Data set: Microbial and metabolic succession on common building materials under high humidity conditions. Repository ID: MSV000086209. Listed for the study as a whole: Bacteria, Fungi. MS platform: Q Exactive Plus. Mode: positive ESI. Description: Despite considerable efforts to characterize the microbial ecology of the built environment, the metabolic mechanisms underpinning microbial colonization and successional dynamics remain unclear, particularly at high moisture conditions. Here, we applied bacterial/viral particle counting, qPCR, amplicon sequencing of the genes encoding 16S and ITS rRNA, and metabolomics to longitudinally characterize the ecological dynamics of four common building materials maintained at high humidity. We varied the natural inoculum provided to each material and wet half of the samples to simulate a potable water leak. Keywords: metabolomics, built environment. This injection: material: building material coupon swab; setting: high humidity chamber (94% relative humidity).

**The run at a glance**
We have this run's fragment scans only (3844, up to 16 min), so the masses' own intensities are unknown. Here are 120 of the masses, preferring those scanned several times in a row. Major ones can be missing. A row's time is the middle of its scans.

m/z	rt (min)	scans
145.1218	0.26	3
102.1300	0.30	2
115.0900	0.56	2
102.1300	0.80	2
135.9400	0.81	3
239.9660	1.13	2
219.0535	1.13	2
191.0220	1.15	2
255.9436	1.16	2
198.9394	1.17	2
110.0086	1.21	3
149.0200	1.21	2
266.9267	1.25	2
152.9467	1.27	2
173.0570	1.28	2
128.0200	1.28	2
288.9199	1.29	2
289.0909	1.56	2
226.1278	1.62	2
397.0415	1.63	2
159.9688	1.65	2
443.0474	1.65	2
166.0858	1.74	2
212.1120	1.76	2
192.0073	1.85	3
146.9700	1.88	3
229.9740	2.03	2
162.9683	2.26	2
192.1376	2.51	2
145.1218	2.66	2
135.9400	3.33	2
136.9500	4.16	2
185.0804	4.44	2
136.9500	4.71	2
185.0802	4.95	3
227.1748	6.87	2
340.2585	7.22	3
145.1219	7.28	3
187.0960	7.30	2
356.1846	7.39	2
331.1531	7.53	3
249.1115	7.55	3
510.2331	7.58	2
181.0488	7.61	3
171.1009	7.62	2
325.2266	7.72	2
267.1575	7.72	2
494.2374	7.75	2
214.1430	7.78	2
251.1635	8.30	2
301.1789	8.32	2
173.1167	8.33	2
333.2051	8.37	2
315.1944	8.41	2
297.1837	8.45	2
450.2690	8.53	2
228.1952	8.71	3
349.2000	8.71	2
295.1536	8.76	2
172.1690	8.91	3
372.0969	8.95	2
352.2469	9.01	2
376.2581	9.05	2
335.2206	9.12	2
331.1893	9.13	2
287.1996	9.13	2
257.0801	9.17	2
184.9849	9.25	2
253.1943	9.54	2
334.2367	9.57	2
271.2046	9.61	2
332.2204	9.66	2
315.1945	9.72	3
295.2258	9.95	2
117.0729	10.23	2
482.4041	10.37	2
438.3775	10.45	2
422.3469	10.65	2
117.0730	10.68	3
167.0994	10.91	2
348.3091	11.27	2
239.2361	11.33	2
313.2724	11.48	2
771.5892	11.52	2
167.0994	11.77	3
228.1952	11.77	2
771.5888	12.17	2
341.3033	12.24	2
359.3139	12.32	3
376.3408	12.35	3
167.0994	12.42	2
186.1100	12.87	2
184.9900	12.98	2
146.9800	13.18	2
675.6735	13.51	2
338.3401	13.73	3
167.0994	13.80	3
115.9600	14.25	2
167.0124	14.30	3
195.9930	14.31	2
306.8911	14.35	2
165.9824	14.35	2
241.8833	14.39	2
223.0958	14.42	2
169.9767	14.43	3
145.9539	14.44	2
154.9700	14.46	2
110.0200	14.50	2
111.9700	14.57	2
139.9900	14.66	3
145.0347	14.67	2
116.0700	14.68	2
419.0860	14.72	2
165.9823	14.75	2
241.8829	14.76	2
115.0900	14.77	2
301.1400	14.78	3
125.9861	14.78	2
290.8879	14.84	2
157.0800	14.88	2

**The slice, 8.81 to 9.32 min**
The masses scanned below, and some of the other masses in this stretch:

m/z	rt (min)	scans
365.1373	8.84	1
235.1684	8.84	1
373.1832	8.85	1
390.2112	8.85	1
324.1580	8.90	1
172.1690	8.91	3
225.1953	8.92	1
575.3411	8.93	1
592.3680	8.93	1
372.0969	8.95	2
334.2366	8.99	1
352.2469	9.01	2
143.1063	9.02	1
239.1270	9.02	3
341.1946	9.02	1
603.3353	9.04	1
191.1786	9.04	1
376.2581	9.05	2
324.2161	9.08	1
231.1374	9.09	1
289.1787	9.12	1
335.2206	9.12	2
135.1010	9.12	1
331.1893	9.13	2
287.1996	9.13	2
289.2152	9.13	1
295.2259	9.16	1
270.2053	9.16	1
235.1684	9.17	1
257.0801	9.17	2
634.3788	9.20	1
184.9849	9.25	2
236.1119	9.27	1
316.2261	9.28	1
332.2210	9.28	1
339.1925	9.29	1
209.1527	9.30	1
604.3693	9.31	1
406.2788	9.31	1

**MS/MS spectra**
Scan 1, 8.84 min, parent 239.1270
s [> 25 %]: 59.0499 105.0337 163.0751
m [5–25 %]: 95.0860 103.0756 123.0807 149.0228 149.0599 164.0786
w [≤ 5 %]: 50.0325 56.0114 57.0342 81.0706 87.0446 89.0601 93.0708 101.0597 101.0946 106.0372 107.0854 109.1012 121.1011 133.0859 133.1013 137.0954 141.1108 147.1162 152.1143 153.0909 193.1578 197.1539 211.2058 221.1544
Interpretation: Likely formula C13H18O4 ([M+H]+, ion C13H19O4+).
Peak formulas, by exact mass:
59.0499 C3H7O+ (loss of C10H12O3)
89.0601 C4H9O2+ (loss of C9H10O2)
95.0860 C7H11+ (loss of C6H8O4)
103.0756 C5H11O2+ (loss of C8H8O2)
105.0337 C7H5O+ (loss of C6H14O3)
123.0807 C8H11O+ (loss of C5H8O3)
149.0599 C9H9O2+ (loss of C4H10O2)
163.0751 C10H11O2+ (loss of C3H8O2)
Ranked candidates for C13H18O4 [M+H]+:
2-[2-(2-methoxyethoxy)ethoxy]-1-phenylethanone, COCCOCCOCC(=O)c1ccccc1 (14%)
1-(2-hydroxypropoxy)propan-2-yl benzoate, CC(O)COCC(C)OC(=O)c1ccccc1 (9%)
other (77%)

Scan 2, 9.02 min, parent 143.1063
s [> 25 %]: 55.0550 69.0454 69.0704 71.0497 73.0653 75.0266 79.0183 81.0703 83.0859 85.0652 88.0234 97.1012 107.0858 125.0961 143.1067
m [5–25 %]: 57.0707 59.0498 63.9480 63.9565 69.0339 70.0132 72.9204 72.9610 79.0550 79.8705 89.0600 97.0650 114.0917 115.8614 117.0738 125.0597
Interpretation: Likely formula C8H14O2 ([M+H]+, ion C8H15O2+).
Peak formulas, by exact mass:
55.0550 C4H7+ (loss of C4H8O2)
57.0707 C4H9+ (loss of C4H6O2)
59.0498 C3H7O+ (loss of C5H8O)
69.0339 C4H5O+ (loss of C4H10O)
69.0704 C5H9+ (loss of C3H6O2)
71.0497 C4H7O+ (loss of C4H8O)
73.0653 C4H9O+ (loss of C4H6O)
79.0550 C6H7+
81.0703 C6H9+ (loss of C2H6O2)
83.0859 C6H11+ (loss of C2H4O2)
85.0652 C5H9O+ (loss of C3H6O)
97.0650 C6H9O+ (loss of C2H6O)
97.1012 C7H13+ (loss of CH2O2)
107.0858 C8H11+ (loss of 2 H2O)
125.0961 C8H13O+ (loss of H2O)
143.1067 C8H15O2+ (precursor)
Ranked candidates for C8H14O2 [M+H]+:
CCCC1CCCC(=O)O1 (14%)
Cyclohexyl acetate, CC(=O)OC1CCCCC1 (7%)
hex-2-enyl acetate, CCCC=CCOC(C)=O (3%)
other (76%)

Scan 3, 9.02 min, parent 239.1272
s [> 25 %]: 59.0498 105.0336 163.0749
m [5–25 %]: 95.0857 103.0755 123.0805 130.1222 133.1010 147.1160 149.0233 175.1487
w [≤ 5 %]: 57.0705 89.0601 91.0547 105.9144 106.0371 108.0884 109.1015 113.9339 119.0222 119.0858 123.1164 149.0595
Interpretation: Likely formula C13H18O4 ([M+H]+, ion C13H19O4+).
Peak formulas, by exact mass:
59.0498 C3H7O+ (loss of C10H12O3)
89.0601 C4H9O2+ (loss of C9H10O2)
95.0857 C7H11+ (loss of C6H8O4)
103.0755 C5H11O2+ (loss of C8H8O2)
105.0336 C7H5O+ (loss of C6H14O3)
119.0858 C9H11+ (loss of C4H8O4)
123.0805 C8H11O+ (loss of C5H8O3)
133.1010 C10H13+ (loss of C3H6O4)
147.1160 C11H15+ (loss of C2H4O4)
163.0749 C10H11O2+ (loss of C3H8O2)
Ranked candidates for C13H18O4 [M+H]+:
2-[2-(2-methoxyethoxy)ethoxy]-1-phenylethanone, COCCOCCOCC(=O)c1ccccc1 (14%)
1-(2-hydroxypropoxy)propan-2-yl benzoate, CC(O)COCC(C)OC(=O)c1ccccc1 (9%)
other (77%)

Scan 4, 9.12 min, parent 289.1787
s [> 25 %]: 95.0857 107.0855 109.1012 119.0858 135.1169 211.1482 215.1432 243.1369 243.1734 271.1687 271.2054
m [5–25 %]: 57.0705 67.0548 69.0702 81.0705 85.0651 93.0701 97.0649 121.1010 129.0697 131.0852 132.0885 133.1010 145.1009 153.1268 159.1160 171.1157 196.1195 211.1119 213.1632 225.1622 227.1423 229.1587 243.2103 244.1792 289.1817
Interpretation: Composition C18H25O3+; not identified further.
Peak formulas, by exact mass:
57.0705 C4H9+
67.0548 C5H7+
69.0702 C5H9+
81.0705 C6H9+
85.0651 C5H9O+
93.0701 C7H9+ (loss of C11H16O3)
95.0857 C7H11+ (loss of C11H14O3)
97.0649 C6H9O+ (loss of C12H16O2)
107.0855 C8H11+ (loss of C10H14O3)
109.1012 C8H13+ (loss of C10H12O3)
119.0858 C9H11+ (loss of C9H14O3)
121.1010 C9H13+ (loss of C9H12O3)
129.0697 C10H9+ (loss of C8H16O3)
131.0852 C10H11+ (loss of C8H14O3)
133.1010 C10H13+ (loss of C8H12O3)
135.1169 C10H15+ (loss of C8H10O3)
145.1009 C11H13+ (loss of C7H12O3)
153.1268 C10H17O+ (loss of C8H8O2)
159.1160 C12H15+ (loss of C6H10O3)
211.1119 C15H15O+
211.1482 C16H19+ (loss of C2H6O3)
213.1632 C16H21+ (loss of C2H4O3)
215.1432 C15H19O+ (loss of C3H6O2)
227.1423 C16H19O+ (loss of C2H6O2)
229.1587 C16H21O+ (loss of C2H4O2)
243.1369 C16H19O2+ (loss of C2H6O)
243.1734 C17H23O+ (loss of CH2O2)
271.1687 C18H23O2+ (loss of H2O)
289.1817 C18H25O3+ (precursor)

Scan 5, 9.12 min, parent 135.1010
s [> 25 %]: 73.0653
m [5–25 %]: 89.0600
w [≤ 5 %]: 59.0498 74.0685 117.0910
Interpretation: Composition C6H15O3+; not identified further.
Peak formulas, by exact mass:
59.0498 C3H7O+ (loss of C3H8O2)
73.0653 C4H9O+ (loss of C2H6O2)
89.0600 C4H9O2+ (loss of C2H6O)

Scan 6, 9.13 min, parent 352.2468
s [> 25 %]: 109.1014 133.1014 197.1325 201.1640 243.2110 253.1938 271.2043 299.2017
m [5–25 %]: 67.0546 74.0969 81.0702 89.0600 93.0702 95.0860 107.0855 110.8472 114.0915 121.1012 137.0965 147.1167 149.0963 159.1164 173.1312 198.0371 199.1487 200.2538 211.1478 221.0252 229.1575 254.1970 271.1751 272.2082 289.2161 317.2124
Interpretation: Likely formula C20H30O4 ([M+NH4]+, ion C20H34NO4+).
Peak formulas, by exact mass:
67.0546 C5H7+
81.0702 C6H9+
93.0702 C7H9+
95.0860 C7H11+
107.0855 C8H11+
109.1014 C8H13+
121.1012 C9H13+
133.1014 C10H13+
137.0965 C9H13O+
147.1167 C11H15+
149.0963 C10H13O+
159.1164 C12H15+ (loss of C8H19NO4)
201.1640 C15H21+ (loss of C5H13NO4)
243.2110 C18H27+ (loss of C2H7NO4)
253.1938 C19H25+
271.2043 C19H27O+
289.2161 C19H29O2+ (loss of CH5NO2)
299.2017 C20H27O2+ (loss of 2 H2O + NH3)
317.2124 C20H29O3+ (loss of H2O + NH3)
Ranked candidates for C20H30O4 [M+NH4]+:
CC12CCC3(C1)C(=O)CC1C(C)(C(=O)O)CCCC1(C)C3C(O)C2 (6%)
CC12CCOC1C1C(=O)CC3C(C)(C(=O)O)CCCC3(C)C1CC2 (5%)
other (89%)

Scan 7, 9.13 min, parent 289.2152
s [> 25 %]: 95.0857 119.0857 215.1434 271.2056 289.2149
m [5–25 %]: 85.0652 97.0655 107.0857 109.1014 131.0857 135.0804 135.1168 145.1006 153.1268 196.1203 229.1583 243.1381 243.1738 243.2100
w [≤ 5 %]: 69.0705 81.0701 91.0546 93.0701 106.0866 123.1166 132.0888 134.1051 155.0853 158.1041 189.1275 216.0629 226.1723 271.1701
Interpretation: Composition C19H29O2+; not identified further.
Peak formulas, by exact mass:
69.0705 C5H9+
81.0701 C6H9+
85.0652 C5H9O+
91.0546 C7H7+ (loss of C12H22O2)
93.0701 C7H9+ (loss of C12H20O2)
95.0857 C7H11+ (loss of C12H18O2)
97.0655 C6H9O+ (loss of C13H20O)
107.0857 C8H11+ (loss of C11H18O2)
109.1014 C8H13+ (loss of C11H16O2)
119.0857 C9H11+ (loss of C10H18O2)
123.1166 C9H15+ (loss of C10H14O2)
131.0857 C10H11+ (loss of C9H18O2)
135.0804 C9H11O+ (loss of C10H18O)
135.1168 C10H15+ (loss of C9H14O2)
145.1006 C11H13+ (loss of C8H16O2)
153.1268 C10H17O+ (loss of C9H12O)
155.0853 C12H11+
189.1275 C13H17O+ (loss of C6H12O)
215.1434 C15H19O+ (loss of C4H10O)
226.1723 C17H22+•
229.1583 C16H21O+ (loss of C3H8O)
243.1738 C17H23O+ (loss of C2H6O)
243.2100 C18H27+ (loss of CH2O2)
271.2056 C19H27O+ (loss of H2O)
289.2149 C19H29O2+ (precursor)

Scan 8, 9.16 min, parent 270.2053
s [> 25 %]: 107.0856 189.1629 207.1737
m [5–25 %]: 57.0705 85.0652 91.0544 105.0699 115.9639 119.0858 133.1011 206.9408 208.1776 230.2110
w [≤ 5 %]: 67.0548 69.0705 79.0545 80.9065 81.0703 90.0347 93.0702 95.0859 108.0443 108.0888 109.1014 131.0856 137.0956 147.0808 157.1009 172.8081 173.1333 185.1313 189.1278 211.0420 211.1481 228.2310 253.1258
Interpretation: Likely formula C15H24O3 ([M+NH4]+, ion C15H28NO3+).
Peak formulas, by exact mass:
57.0705 C4H9+
85.0652 C5H9O+ (loss of C10H19NO2)
91.0544 C7H7+
105.0699 C8H9+
107.0856 C8H11+ (loss of C7H17NO3)
119.0858 C9H11+
133.1011 C10H13+
189.1629 C14H21+
207.1737 C14H23O+ (loss of CH5NO2)

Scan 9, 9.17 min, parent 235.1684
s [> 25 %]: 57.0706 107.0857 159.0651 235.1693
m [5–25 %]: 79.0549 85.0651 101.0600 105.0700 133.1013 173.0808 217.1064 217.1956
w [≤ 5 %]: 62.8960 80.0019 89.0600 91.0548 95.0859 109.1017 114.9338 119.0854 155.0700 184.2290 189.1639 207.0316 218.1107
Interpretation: Composition C15H23O2+; not identified further.
Peak formulas, by exact mass:
57.0706 C4H9+ (loss of C11H14O2)
79.0549 C6H7+ (loss of C9H16O2)
85.0651 C5H9O+ (loss of C10H14O)
91.0548 C7H7+ (loss of C8H16O2)
95.0859 C7H11+ (loss of C8H12O2)
101.0600 C5H9O2+ (loss of C10H14)
105.0700 C8H9+ (loss of C7H14O2)
107.0857 C8H11+ (loss of C7H12O2)
133.1013 C10H13+ (loss of C5H10O2)
235.1693 C15H23O2+ (precursor)
Ranked candidates for C15H22O2 [M+H]+:
Deca-4,6-diyn-1-yl 3-methylbutanoate, CCCC#CC#CCCCOC(=O)CC(C)C (8%)
8-tricyclo[5.2.1.02,6]dec-2(6)-enyl 2-methylbutanoate, CCC(C)C(=O)OC1CC2CC1C1=C2CCC1 (7%)
other (85%)

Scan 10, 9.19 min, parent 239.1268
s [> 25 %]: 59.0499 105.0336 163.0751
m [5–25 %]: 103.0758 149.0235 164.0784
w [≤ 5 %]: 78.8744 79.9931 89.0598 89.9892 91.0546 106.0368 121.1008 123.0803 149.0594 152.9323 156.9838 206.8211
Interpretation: Likely formula C13H18O4 ([M+H]+, ion C13H19O4+).
Peak formulas, by exact mass:
59.0499 C3H7O+ (loss of C10H12O3)
89.0598 C4H9O2+ (loss of C9H10O2)
103.0758 C5H11O2+ (loss of C8H8O2)
105.0336 C7H5O+ (loss of C6H14O3)
163.0751 C10H11O2+ (loss of C3H8O2)
Ranked candidates for C13H18O4 [M+H]+:
2-[2-(2-methoxyethoxy)ethoxy]-1-phenylethanone, COCCOCCOCC(=O)c1ccccc1 (14%)
1-(2-hydroxypropoxy)propan-2-yl benzoate, CC(O)COCC(C)OC(=O)c1ccccc1 (9%)
other (77%)

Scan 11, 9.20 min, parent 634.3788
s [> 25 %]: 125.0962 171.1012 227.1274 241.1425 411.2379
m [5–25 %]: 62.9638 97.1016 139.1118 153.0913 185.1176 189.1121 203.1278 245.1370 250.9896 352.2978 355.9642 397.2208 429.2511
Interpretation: Likely formula C31H52O12 ([M+NH4]+, ion C31H56NO12+).
Peak formulas, by exact mass:
97.1016 C7H13+
125.0962 C8H13O+
139.1118 C9H15O+
153.0913 C9H13O2+
171.1012 C9H15O3+
185.1176 C10H17O3+
189.1121 C9H17O4+
203.1278 C10H19O4+
227.1274 C12H19O4+
241.1425 C13H21O4+
245.1370 C12H21O5+
397.2208 C21H33O7+
411.2379 C22H35O7+

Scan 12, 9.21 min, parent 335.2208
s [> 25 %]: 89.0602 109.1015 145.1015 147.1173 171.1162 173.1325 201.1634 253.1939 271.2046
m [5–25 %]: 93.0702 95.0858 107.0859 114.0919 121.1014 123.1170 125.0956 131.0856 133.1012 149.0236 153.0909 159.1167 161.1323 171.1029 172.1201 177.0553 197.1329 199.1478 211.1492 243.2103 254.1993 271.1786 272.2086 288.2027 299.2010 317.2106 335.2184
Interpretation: Composition C20H31O4+; not identified further.
Peak formulas, by exact mass:
93.0702 C7H9+
95.0858 C7H11+
107.0859 C8H11+
109.1015 C8H13+
121.1014 C9H13+
123.1170 C9H15+
125.0956 C8H13O+
131.0856 C10H11+
133.1012 C10H13+
145.1015 C11H13+ (loss of C9H18O4)
147.1173 C11H15+ (loss of C9H16O4)
149.0236 C8H5O3+ (loss of C12H26O)
153.0909 C9H13O2+ (loss of C11H18O2)
159.1167 C12H15+ (loss of C8H16O4)
161.1323 C12H17+ (loss of C8H14O4)
171.1162 C13H15+ (loss of C7H16O4)
173.1325 C13H17+ (loss of C7H14O4)
177.0553 C10H9O3+ (loss of C10H22O)
199.1478 C15H19+ (loss of C5H12O4)
201.1634 C15H21+ (loss of C5H10O4)
243.2103 C18H27+ (loss of C2H4O4)
253.1939 C19H25+
271.2046 C19H27O+ (loss of CH2O2 + H2O)
299.2010 C20H27O2+ (loss of 2 H2O)
317.2106 C20H29O3+ (loss of H2O)
335.2184 C20H31O4+ (precursor)

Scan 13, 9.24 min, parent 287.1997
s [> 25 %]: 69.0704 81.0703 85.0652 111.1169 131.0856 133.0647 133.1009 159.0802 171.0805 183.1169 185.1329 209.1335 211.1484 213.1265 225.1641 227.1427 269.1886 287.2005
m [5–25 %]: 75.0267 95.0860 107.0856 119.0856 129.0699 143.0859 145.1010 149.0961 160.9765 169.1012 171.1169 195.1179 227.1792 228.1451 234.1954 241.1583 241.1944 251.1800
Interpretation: Composition C19H27O2+; not identified further.
Peak formulas, by exact mass:
69.0704 C5H9+
81.0703 C6H9+
85.0652 C5H9O+
95.0860 C7H11+ (loss of C12H16O2)
107.0856 C8H11+ (loss of C11H16O2)
111.1169 C8H15+ (loss of C11H12O2)
119.0856 C9H11+ (loss of C10H16O2)
129.0699 C10H9+ (loss of C9H18O2)
131.0856 C10H11+ (loss of C9H16O2)
133.0647 C9H9O+ (loss of C10H18O)
133.1009 C10H13+ (loss of C9H14O2)
143.0859 C11H11+ (loss of C8H16O2)
145.1010 C11H13+ (loss of C8H14O2)
149.0961 C10H13O+ (loss of C9H14O)
159.0802 C11H11O+ (loss of C8H16O)
169.1012 C13H13+ (loss of C6H14O2)
171.0805 C12H11O+ (loss of C7H16O)
171.1169 C13H15+ (loss of C6H12O2)
183.1169 C14H15+ (loss of C5H12O2)
185.1329 C14H17+ (loss of C5H10O2)
211.1484 C16H19+ (loss of C3H8O2)
213.1265 C15H17O+ (loss of C4H10O)
225.1641 C17H21+ (loss of C2H6O2)
227.1427 C16H19O+ (loss of C3H8O)
227.1792 C17H23+ (loss of C2H4O2)
241.1583 C17H21O+ (loss of C2H6O)
241.1944 C18H25+ (loss of CH2O2)
251.1800 C19H23+ (loss of 2 H2O)
269.1886 C19H25O+ (loss of H2O)
287.2005 C19H27O2+ (precursor)

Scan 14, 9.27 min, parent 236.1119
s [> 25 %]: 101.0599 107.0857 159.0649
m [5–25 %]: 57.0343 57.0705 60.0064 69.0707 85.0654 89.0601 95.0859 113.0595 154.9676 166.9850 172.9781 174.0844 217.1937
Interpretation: Likely formula C9H14O6 ([M+NH4]+, ion C9H18NO6+).
Peak formulas, by exact mass:
57.0343 C3H5O+ (loss of C6H13NO5)
57.0705 C4H9+ (loss of C5H9NO6)
69.0707 C5H9+ (loss of C4H9NO6)
85.0654 C5H9O+ (loss of C4H9NO5)
89.0601 C4H9O2+ (loss of C5H9NO4)
95.0859 C7H11+ (loss of C2H7NO6)
101.0599 C5H9O2+ (loss of C4H9NO4)
107.0857 C8H11+
113.0595 C6H9O2+ (loss of C3H9NO4)
159.0649 C7H11O4+ (loss of C2H7NO2)
Ranked candidates for C9H14O6 [M+NH4]+:
1,1-diacetyloxypropan-2-yl acetate, CC(=O)OC(C)C(OC(C)=O)OC(C)=O (24%)
triacetin, CC(=O)OCC(COC(C)=O)OC(C)=O (22%)
other (54%)

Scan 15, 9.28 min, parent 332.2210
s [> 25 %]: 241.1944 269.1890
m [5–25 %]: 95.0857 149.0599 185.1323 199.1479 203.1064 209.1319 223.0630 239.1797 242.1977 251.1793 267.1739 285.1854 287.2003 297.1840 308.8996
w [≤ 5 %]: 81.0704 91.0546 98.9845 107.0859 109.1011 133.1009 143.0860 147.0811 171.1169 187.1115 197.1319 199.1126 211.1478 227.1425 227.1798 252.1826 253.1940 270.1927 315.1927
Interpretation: Likely formula C20H26O3 ([M+NH4]+, ion C20H30NO3+).
Peak formulas, by exact mass:
91.0546 C7H7+
95.0857 C7H11+
109.1011 C8H13+
149.0599 C9H9O2+ (loss of C11H21NO)
185.1323 C14H17+ (loss of C6H13NO3)
187.1115 C13H15O+ (loss of C7H15NO2)
199.1479 C15H19+ (loss of C5H11NO3)
203.1064 C13H15O2+ (loss of C7H15NO)
227.1425 C16H19O+ (loss of C4H11NO2)
239.1797 C18H23+ (loss of C2H7NO3)
241.1944 C18H25+ (loss of C2H5NO3)
251.1793 C19H23+
267.1739 C19H23O+
269.1890 C19H25O+ (loss of CH5NO2)
285.1854 C19H25O2+ (loss of CH5NO)
287.2003 C19H27O2+ (loss of CH3NO)
297.1840 C20H25O2+ (loss of H2O + NH3)
Ranked candidates for C20H26O3 [M+NH4]+:
CC(C)c1ccc2c(c1)C(=O)C(O)C1C(C)(C=O)CCCC21C (8%)
CC(C)c1ccc2c(c1)C(=O)CC1C(C)(OC=O)CCCC21C (6%)
CC(C)c1ccc2c(c1)C(=O)CC1C(C)(C(=O)O)CCCC21C (5%)
other (81%)

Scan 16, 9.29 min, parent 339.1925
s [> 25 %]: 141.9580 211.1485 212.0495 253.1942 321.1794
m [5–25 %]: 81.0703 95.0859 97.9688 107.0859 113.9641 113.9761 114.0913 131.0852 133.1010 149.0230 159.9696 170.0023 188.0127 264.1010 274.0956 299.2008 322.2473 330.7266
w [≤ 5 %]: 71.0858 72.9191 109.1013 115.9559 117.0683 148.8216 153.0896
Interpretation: Composition C20H28NaO3+; not identified further. This ion alone may not settle the call.
Peak formulas, by exact mass:
71.0858 C5H11+
81.0703 C6H9+
95.0859 C7H11+
107.0859 C8H11+
109.1013 C8H13+
131.0852 C10H11+
133.1010 C10H13+
149.0230 C8H5O3+ (loss of C12H23Na)
211.1485 C16H19+ (loss of C4H9NaO3)
253.1942 C19H25+ (loss of CH3NaO3)
299.2008 C20H27O2+ (loss of HNaO)

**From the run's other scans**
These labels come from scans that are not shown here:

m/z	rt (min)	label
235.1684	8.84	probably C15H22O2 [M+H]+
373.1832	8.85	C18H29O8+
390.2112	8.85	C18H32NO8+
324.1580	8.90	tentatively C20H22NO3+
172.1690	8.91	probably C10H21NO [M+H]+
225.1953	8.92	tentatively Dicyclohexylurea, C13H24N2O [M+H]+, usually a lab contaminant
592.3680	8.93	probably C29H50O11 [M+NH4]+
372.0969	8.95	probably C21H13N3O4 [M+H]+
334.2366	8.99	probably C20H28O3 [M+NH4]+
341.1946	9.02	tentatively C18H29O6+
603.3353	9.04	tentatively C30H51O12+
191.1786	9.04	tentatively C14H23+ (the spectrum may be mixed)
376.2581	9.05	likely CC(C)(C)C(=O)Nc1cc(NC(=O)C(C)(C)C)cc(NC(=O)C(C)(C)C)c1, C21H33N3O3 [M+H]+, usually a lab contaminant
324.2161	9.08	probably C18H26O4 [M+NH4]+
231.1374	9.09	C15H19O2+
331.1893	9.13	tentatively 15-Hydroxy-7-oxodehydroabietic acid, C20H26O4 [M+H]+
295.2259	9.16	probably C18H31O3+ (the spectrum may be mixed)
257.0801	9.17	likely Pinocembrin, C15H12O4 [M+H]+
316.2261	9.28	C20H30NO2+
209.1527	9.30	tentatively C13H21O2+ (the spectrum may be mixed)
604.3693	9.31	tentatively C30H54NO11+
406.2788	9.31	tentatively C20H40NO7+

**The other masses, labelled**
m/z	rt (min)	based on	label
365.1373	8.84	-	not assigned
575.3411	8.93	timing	probably [M+H]+ of the molecule that gives 592.3680 (C29H50O11)
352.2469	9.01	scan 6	probably C20H30O4 [M+NH4]+
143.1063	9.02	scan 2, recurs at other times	probably C8H14O2 [M+H]+ (perhaps background, or a peak's tail)
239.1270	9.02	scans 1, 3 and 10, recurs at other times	probably C13H18O4 [M+H]+ (perhaps background, or a peak's tail)
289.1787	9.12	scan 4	C18H25O3+
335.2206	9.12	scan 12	C20H31O4+
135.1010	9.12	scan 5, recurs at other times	C6H15O3+ (perhaps background, or a peak's tail)
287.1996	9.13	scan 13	C19H27O2+
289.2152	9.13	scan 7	C19H29O2+
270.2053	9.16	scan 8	probably C15H24O3 [M+NH4]+
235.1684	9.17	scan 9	C15H23O2+
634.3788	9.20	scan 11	probably C31H52O12 [M+NH4]+
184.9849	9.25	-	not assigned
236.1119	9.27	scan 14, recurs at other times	probably C9H14O6 [M+NH4]+ (perhaps background, or a peak's tail)
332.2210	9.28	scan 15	probably C20H26O3 [M+NH4]+
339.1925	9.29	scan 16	probably C20H28NaO3+

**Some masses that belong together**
- At 8.93 min, 2 masses probably come from one molecule, C29H50O11: 592.3680 [M+NH4]+ and 575.3411 [M+H]+.